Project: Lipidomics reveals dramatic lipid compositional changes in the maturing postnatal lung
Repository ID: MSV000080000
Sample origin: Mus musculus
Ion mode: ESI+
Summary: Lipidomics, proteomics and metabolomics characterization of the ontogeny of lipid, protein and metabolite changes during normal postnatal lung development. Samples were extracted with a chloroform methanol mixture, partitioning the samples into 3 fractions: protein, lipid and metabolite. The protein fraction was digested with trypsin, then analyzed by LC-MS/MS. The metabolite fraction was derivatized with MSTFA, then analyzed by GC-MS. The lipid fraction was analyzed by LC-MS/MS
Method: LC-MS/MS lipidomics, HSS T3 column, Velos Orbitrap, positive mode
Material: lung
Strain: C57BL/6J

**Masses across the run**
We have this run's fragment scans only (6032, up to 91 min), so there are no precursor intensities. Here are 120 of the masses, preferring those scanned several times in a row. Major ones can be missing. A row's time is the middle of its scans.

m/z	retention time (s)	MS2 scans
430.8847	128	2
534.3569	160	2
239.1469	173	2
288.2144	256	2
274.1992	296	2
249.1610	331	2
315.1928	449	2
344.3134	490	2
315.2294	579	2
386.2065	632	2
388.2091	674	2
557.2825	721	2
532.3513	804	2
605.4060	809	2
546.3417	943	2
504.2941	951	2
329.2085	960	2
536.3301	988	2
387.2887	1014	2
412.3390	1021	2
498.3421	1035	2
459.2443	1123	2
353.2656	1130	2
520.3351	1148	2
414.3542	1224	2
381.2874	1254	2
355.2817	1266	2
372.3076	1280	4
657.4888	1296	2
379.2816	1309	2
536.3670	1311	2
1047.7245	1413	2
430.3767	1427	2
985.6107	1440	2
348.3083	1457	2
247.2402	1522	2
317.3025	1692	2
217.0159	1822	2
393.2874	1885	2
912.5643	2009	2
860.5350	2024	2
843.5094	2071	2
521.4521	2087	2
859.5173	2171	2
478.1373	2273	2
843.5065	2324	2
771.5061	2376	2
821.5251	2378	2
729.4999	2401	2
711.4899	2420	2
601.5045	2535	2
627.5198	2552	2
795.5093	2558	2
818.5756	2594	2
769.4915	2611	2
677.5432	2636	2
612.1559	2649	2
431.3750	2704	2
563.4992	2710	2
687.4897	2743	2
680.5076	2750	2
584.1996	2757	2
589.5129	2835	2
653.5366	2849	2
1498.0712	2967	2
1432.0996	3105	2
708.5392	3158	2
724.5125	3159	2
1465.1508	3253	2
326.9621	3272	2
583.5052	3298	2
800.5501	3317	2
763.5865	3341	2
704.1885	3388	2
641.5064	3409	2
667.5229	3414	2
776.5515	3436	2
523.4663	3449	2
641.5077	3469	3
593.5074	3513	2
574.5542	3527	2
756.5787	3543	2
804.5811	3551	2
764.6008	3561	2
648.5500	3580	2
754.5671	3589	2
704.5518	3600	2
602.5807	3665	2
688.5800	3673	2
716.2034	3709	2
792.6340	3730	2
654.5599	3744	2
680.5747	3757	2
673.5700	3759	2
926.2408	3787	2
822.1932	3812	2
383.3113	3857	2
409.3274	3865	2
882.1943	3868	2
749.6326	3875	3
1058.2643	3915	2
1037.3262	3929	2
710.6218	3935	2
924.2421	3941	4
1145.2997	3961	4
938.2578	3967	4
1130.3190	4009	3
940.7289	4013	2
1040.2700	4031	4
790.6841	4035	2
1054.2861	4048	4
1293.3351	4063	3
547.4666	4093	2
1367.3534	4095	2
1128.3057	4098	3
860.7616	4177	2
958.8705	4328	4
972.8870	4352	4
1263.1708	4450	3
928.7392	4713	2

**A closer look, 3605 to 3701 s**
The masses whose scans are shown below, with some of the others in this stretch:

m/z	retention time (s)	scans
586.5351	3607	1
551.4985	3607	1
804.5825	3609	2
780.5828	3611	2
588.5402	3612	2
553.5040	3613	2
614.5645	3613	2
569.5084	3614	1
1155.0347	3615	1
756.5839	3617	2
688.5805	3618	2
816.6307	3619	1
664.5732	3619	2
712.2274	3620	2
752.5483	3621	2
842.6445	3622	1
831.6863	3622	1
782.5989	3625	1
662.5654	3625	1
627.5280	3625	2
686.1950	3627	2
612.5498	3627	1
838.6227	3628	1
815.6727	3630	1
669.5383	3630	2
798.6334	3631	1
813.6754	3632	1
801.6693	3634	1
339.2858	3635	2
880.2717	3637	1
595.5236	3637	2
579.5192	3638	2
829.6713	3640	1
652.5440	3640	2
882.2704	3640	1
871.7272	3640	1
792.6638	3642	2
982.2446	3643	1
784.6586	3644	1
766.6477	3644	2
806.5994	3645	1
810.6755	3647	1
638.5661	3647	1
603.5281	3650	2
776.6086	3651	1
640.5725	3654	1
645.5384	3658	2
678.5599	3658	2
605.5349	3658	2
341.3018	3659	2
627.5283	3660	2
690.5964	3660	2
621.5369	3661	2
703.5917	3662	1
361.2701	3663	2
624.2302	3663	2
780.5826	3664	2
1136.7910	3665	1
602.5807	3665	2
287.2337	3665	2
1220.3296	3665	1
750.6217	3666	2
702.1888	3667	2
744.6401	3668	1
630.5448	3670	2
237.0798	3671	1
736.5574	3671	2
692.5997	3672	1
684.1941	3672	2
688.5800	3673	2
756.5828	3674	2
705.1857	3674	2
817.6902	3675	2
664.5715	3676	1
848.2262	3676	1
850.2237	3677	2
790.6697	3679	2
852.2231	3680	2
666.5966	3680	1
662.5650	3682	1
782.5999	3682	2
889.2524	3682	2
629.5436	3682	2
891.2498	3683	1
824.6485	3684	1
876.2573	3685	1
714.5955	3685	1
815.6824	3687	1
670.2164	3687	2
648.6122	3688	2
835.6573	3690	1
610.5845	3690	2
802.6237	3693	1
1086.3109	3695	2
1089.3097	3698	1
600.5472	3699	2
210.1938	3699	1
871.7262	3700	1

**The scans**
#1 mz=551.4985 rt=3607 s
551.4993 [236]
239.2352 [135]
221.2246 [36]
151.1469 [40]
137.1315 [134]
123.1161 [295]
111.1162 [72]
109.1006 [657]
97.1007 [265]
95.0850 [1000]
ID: Composition C35H67O4+; not identified further. Class: Glycerolipids.
Fragment ions: 551.4993 C35H67O4+ (precursor); 239.2352 C16H31O+; 151.1469 C11H19+; 137.1315 C10H17+; 123.1161 C9H15+; 111.1162 C8H15+; 109.1006 C8H13+; 97.1007 C7H13+; 95.0850 C7H11+

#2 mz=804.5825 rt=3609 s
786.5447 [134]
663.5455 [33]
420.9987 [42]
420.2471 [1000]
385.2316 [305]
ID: Composition C47H83NO7P+; not identified further. Class: Glycerophospholipids. A better scan would help confirm this.
Fragment ions: 420.2471 C20H39NO6P+; 385.2316 C17H38O7P+

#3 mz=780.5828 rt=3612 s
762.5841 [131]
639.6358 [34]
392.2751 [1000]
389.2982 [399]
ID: Ion formula probably C45H83NO7P+.

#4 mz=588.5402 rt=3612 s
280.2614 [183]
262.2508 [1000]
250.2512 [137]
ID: Formula candidates: C37H70N3O2+ 0.20.

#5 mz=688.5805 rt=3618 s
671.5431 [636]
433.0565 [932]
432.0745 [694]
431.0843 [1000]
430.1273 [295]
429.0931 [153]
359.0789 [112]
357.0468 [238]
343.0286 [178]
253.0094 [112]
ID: Composition C43H78NO5+; not identified further. A better scan would help confirm this. Some main peaks are unassigned, so the spectrum may be mixed.

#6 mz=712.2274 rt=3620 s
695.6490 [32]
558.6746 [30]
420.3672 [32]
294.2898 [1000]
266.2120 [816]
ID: Formula candidates: C30H44NNaO15P+ 0.18.

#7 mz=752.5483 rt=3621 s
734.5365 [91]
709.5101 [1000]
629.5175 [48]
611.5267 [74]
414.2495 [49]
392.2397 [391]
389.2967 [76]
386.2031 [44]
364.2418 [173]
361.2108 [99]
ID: Unassigned.

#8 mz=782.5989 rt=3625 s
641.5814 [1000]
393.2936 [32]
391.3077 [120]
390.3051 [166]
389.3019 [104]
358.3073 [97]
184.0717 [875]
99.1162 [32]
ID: Composition C45H85NO7P+; not identified further. Class: Glycerophospholipids.
Fragment ions: 641.5814 C43H77O3+ (C2H8NO4P lost); 389.3019 C25H41O3+; 358.3073 C24H40NO+; 184.0717 C5H15NO4P+

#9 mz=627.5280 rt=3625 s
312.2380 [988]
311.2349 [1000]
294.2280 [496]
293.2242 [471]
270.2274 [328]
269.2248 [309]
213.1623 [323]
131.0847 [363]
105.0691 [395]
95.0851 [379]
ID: Ion formula probably C41H71O4+.
Fragment ions: 311.2349 C22H31O+; 293.2242 C22H29+; 269.2248 C20H29+; 213.1623 C16H21+; 131.0847 C10H11+; 105.0691 C8H9+; 95.0851 C7H11+

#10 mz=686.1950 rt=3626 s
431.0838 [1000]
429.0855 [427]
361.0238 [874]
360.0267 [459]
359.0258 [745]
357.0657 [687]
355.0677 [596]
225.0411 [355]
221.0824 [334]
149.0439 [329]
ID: Reads as siloxane background ion.

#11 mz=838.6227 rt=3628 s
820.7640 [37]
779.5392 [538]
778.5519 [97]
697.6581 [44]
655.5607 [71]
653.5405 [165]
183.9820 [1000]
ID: Ion formula probably C46H90NNaO8P+. Some main peaks are unassigned, so the spectrum may be mixed.

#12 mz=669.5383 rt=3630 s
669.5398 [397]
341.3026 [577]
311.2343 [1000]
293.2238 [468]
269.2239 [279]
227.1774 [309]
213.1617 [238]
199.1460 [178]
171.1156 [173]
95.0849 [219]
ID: Ion formula probably C43H73O5+.
Fragment ions: 669.5398 C43H73O5+ (precursor); 341.3026 C21H41O3+; 311.2343 C22H31O+; 293.2238 C22H29+; 269.2239 C20H29+; 227.1774 C17H23+; 213.1617 C16H21+; 199.1460 C15H19+; 171.1156 C13H15+; 95.0849 C7H11+

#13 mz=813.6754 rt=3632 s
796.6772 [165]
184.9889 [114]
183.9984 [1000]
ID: A weak lead: SM 42:2;O2, C47H93N2O6P, [M+H]+. Another ion of the same compound would help confirm this.
Fragment ions: 183.9984 C3H7NO6P+

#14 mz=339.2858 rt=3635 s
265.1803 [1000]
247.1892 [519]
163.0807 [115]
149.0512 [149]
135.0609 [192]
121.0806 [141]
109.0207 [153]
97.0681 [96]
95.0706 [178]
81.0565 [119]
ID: Composition C21H39O3+; not identified further. A better scan would help confirm this. Some main peaks are unassigned, so the spectrum may be mixed.

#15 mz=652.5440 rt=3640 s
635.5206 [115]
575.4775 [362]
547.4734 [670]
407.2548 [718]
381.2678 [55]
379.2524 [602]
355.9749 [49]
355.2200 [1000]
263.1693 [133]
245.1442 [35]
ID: Composition C39H74NO6+; not identified further. A better scan would help confirm this. Some main peaks are unassigned, so the spectrum may be mixed.

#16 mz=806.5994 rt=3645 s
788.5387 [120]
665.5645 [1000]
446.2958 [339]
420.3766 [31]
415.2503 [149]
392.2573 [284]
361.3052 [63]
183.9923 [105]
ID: Ion formula probably C47H85NO7P+. A better scan would help confirm this.

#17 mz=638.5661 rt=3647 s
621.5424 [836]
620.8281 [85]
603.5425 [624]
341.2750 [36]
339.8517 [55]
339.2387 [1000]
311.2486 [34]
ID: Composition C39H76NO5+; not identified further. Class: Glycerolipids.
Fragment ions: 621.5424 C39H73O5+ (NH3 lost); 339.2387 C19H33NO4+•

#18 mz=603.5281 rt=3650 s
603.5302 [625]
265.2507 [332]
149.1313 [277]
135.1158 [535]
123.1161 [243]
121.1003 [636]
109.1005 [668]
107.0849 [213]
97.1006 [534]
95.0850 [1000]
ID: Likely formula C39H72O5 ([M+H-H2O]+, ion C39H71O4+). Class: Glycerolipids.
Fragment ions: 603.5302 C39H71O4+ (precursor); 265.2507 C18H33O+; 149.1313 C11H17+; 135.1158 C10H15+; 123.1161 C9H15+; 121.1003 C9H13+; 109.1005 C8H13+; 107.0849 C8H11+; 97.1006 C7H13+; 95.0850 C7H11+

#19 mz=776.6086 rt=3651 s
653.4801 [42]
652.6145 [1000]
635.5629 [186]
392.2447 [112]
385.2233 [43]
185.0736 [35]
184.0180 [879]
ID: Ion formula probably C43H87NO8P+.

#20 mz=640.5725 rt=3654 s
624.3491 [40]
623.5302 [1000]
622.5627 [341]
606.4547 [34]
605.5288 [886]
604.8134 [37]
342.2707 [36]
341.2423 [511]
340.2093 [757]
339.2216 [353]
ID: Ion formula probably C39H76NO5+. The selected precursor is its M+2 isotope peak.

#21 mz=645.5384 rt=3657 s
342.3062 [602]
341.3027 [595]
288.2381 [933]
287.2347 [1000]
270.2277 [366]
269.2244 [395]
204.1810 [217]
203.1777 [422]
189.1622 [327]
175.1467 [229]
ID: Likely formula C41H72O5 ([M+H]+, ion C41H73O5+). Class: Glycerolipids.
Fragment ions: 341.3027 C21H41O3+; 287.2347 C20H31O+; 269.2244 C20H29+; 203.1777 C15H23+; 189.1622 C14H21+; 175.1467 C13H19+

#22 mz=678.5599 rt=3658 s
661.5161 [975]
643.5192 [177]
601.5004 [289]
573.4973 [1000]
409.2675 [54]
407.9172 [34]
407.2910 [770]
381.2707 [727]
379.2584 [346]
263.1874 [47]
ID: Composition C41H76NO6+; not identified further. A better scan would help confirm this. Some main peaks are unassigned, so the spectrum may be mixed.

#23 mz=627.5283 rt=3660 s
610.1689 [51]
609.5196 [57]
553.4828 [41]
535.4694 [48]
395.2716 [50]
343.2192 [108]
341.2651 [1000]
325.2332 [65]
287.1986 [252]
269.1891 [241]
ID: Ion formula probably C41H71O4+.
Fragment ions: 609.5196 C41H69O3+ (H2O lost); 535.4694 C34H63O4+ (C7H8 lost); 341.2651 C20H37O4+; 287.1986 C19H27O2+; 269.1891 C19H25O+

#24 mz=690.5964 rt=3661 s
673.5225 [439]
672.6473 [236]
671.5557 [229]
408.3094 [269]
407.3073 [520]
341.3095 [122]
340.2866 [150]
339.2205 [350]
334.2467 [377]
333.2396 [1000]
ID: Ion formula probably C43H80NO5+.

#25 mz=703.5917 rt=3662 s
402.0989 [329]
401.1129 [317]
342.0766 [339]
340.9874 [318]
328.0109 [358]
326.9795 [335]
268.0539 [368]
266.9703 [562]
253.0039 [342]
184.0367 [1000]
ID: Ion formula probably C43H79N2O5+. Another ion of the same compound would help confirm this. Some main peaks are unassigned, so the spectrum may be mixed.

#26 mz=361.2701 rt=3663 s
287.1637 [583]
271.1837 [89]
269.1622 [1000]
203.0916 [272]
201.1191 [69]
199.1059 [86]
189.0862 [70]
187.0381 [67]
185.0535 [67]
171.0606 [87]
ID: Ion formula probably C23H37O3+. A better scan would help confirm this. Some main peaks are unassigned, so the spectrum may be mixed.

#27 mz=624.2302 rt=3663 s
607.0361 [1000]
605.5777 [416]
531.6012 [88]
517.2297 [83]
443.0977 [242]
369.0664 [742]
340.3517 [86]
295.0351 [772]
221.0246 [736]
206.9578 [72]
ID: Reads as siloxane background ion. A better scan would help confirm this.

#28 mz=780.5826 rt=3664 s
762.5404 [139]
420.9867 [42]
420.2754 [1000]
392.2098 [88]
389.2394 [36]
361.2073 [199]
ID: Composition C45H83NO7P+; not identified further. A better scan would help confirm this.
Fragment ions: 420.2754 C25H41O3P+•

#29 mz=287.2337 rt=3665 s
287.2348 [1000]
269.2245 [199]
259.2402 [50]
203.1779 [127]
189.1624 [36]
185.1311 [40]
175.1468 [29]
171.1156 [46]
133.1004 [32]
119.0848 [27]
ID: Composition C20H31O+; not identified further.
Fragment ions: 287.2348 C20H31O+ (precursor); 269.2245 C20H29+ (H2O lost); 259.2402 C19H31+ (CO lost); 203.1779 C15H23+ (C5H8O lost); 189.1624 C14H21+ (C6H10O lost); 185.1311 C14H17+ (C6H14O lost); 175.1468 C13H19+ (C7H12O lost); 171.1156 C13H15+ (C7H16O lost); 133.1004 C10H13+ (C10H18O lost); 119.0848 C9H11+ (C11H20O lost)

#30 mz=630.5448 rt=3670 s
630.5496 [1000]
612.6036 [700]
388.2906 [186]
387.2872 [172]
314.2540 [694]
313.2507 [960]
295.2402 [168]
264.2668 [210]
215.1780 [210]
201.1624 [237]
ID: Unknown.

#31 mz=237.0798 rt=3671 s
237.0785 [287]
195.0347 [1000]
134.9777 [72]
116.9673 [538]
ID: Likely calcium adduct ion: CaC8H21O3S+.

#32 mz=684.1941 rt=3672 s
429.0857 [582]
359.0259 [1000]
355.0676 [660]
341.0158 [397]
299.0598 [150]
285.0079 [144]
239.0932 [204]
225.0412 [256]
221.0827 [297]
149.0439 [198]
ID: Reads as siloxane background ion.

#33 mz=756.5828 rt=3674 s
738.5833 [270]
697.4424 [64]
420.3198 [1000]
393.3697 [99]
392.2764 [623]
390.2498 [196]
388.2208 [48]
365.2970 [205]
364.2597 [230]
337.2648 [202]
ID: Ion formula probably C43H83NO7P+.
Fragment ions: 420.3198 C22H47NO4P+; 393.3697 C26H49O2+; 392.2764 C23H38NO4+; 388.2208 C19H35NO5P+

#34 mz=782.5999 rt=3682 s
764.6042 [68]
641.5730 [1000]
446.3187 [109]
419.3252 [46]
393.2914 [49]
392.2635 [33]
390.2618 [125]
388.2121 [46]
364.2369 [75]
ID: Likely formula C45H84NO7P ([M+H]+, ion C45H85NO7P+).
Fragment ions: 419.3252 C23H48O4P+; 390.2618 C23H36NO4+

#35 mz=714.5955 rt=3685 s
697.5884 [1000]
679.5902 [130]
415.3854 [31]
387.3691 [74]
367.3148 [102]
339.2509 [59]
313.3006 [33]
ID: Ion formula probably C45H80NO5+. A better scan would help confirm this. Some main peaks are unassigned, so the spectrum may be mixed.

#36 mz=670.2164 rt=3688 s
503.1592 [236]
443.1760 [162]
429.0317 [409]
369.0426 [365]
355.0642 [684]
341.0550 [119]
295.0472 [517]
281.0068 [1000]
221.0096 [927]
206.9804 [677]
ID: Reads as siloxane background ion. A better scan would help confirm this.

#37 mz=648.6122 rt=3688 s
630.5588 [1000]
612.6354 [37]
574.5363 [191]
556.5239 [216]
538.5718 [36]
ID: Reads as inorganic or metal-containing ion.

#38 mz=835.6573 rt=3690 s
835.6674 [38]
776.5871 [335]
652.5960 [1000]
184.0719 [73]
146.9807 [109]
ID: [M+Na]+ of SM 42:2;O2, C47H93N2O6P.
Fragment ions: 835.6674 C47H93N2NaO6P+ (precursor); 776.5871 C44H84NNaO6P+ (C3H9N lost); 146.9807 C2H5NaO4P+

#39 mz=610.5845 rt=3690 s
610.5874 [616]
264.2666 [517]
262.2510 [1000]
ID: Ion formula probably C42H76NO+.
Fragment ions: 610.5874 C42H76NO+ (precursor); 264.2666 C18H34N+; 262.2510 C18H32N+

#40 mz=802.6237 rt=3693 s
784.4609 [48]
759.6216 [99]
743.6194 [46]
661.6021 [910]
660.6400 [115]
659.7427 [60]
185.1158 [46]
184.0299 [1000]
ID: Likely formula C45H88NO8P ([M+H]+, ion C45H89NO8P+).
Fragment ions: 759.6216 C44H88O7P+ (HNCO lost); 185.1158 C10H17O3+

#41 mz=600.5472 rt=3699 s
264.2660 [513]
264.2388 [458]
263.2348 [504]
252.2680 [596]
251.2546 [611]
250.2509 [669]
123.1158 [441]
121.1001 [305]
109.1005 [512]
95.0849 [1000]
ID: Small ions: 123.1158 C9H15+, 121.1001 C9H13+, 109.1005 C8H13+, 95.0849 C7H11+.

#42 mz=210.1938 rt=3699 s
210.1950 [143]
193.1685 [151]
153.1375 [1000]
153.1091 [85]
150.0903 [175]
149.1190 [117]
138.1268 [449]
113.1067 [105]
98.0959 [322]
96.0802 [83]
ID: Likely formula C12H23N3 ([M+H]+, ion C12H24N3+).
Fragment ions: 210.1950 C12H24N3+ (precursor); 193.1685 C12H21N2+ (NH3 lost); 153.1375 C9H17N2+ (C3H7N lost); 149.1190 C10H15N+•; 138.1268 C9H16N+ (C3H8N2 lost); 113.1067 C6H13N2+ (C6H11N lost); 98.0959 C6H12N+ (C6H12N2 lost); 96.0802 C6H10N+ (C6H14N2 lost)

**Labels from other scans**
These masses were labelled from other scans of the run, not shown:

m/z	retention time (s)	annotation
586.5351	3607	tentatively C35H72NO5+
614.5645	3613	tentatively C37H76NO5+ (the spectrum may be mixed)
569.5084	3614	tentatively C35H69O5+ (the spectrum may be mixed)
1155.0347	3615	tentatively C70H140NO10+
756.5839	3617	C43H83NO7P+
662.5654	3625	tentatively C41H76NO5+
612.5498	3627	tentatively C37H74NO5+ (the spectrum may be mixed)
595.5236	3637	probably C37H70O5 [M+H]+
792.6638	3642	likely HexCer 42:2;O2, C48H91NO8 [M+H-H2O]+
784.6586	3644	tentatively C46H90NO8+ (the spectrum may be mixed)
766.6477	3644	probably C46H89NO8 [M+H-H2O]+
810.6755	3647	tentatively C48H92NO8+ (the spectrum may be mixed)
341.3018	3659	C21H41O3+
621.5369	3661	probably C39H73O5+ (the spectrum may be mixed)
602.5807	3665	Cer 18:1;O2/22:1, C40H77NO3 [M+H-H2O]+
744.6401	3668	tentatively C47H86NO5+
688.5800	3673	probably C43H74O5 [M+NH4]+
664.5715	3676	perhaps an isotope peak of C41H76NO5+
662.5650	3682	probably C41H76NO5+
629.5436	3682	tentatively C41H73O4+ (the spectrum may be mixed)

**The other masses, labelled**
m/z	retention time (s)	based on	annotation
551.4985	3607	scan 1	C35H67O4+
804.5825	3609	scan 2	probably C47H83NO7P+
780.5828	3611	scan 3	tentatively C45H83NO7P+
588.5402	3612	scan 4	not assigned
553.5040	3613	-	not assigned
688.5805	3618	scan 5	probably C43H78NO5+ (the spectrum may be mixed)
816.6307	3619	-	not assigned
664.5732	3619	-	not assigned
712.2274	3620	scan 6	not assigned
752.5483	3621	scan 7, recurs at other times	not assigned (perhaps background, or a peak's tail)
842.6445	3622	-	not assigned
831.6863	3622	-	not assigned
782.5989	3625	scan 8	C45H85NO7P+
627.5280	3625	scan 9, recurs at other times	tentatively C41H71O4+ (perhaps background, or a peak's tail)
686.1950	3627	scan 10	probably a siloxane background ion
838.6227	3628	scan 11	tentatively C46H90NNaO8P+ (the spectrum may be mixed)
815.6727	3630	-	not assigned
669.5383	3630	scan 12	tentatively C43H73O5+
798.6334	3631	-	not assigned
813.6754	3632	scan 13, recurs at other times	tentatively SM 42:2;O2, C47H93N2O6P [M+H]+ (perhaps background, or a peak's tail)
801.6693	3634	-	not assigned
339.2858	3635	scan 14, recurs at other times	probably C21H39O3+ (the spectrum may be mixed) (perhaps background, or a peak's tail)
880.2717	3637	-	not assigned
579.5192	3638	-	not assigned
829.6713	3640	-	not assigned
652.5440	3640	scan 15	probably C39H74NO6+ (the spectrum may be mixed)
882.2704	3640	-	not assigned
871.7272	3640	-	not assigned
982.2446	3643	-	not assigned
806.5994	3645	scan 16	tentatively C47H85NO7P+
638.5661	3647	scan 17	C39H76NO5+
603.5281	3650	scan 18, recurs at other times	probably C39H72O5 [M+H-H2O]+ (perhaps background, or a peak's tail)
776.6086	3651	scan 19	tentatively C43H87NO8P+
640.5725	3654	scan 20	perhaps an isotope peak of C39H76NO5+
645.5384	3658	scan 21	probably C41H72O5 [M+H]+
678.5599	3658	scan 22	probably C41H76NO6+ (the spectrum may be mixed)
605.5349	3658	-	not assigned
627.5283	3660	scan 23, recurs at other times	tentatively C41H71O4+ (perhaps background, or a peak's tail)
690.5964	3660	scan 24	tentatively C43H80NO5+
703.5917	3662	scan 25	tentatively C43H79N2O5+ (the spectrum may be mixed)
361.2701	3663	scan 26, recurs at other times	tentatively C23H37O3+ (the spectrum may be mixed) (perhaps background, or a peak's tail)
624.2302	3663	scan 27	probably a siloxane background ion
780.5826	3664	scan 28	probably C45H83NO7P+
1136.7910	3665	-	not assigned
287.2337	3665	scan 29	C20H31O+
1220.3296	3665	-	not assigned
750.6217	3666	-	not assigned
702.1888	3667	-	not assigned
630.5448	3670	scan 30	not assigned
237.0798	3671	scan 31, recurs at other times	probably a calcium adduct ion (perhaps background, or a peak's tail)
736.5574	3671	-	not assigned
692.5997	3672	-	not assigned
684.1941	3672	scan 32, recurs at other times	probably a siloxane background ion (perhaps background, or a peak's tail)
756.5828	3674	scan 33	tentatively C43H83NO7P+
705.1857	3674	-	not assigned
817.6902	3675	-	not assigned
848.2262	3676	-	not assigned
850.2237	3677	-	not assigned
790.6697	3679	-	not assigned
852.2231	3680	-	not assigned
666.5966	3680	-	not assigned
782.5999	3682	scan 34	probably C45H84NO7P [M+H]+
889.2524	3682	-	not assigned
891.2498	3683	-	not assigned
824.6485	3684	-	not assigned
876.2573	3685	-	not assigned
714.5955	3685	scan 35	tentatively C45H80NO5+ (the spectrum may be mixed)
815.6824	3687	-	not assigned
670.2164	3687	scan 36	probably a siloxane background ion
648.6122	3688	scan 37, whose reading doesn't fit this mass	not assigned
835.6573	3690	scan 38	SM 42:2;O2, C47H93N2O6P [M+Na]+
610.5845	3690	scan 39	tentatively C42H76NO+
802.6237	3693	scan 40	probably C45H88NO8P [M+H]+
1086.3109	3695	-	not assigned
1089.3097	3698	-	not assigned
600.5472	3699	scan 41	not assigned
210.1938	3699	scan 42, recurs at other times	probably C12H23N3 [M+H]+ (perhaps background, or a peak's tail)
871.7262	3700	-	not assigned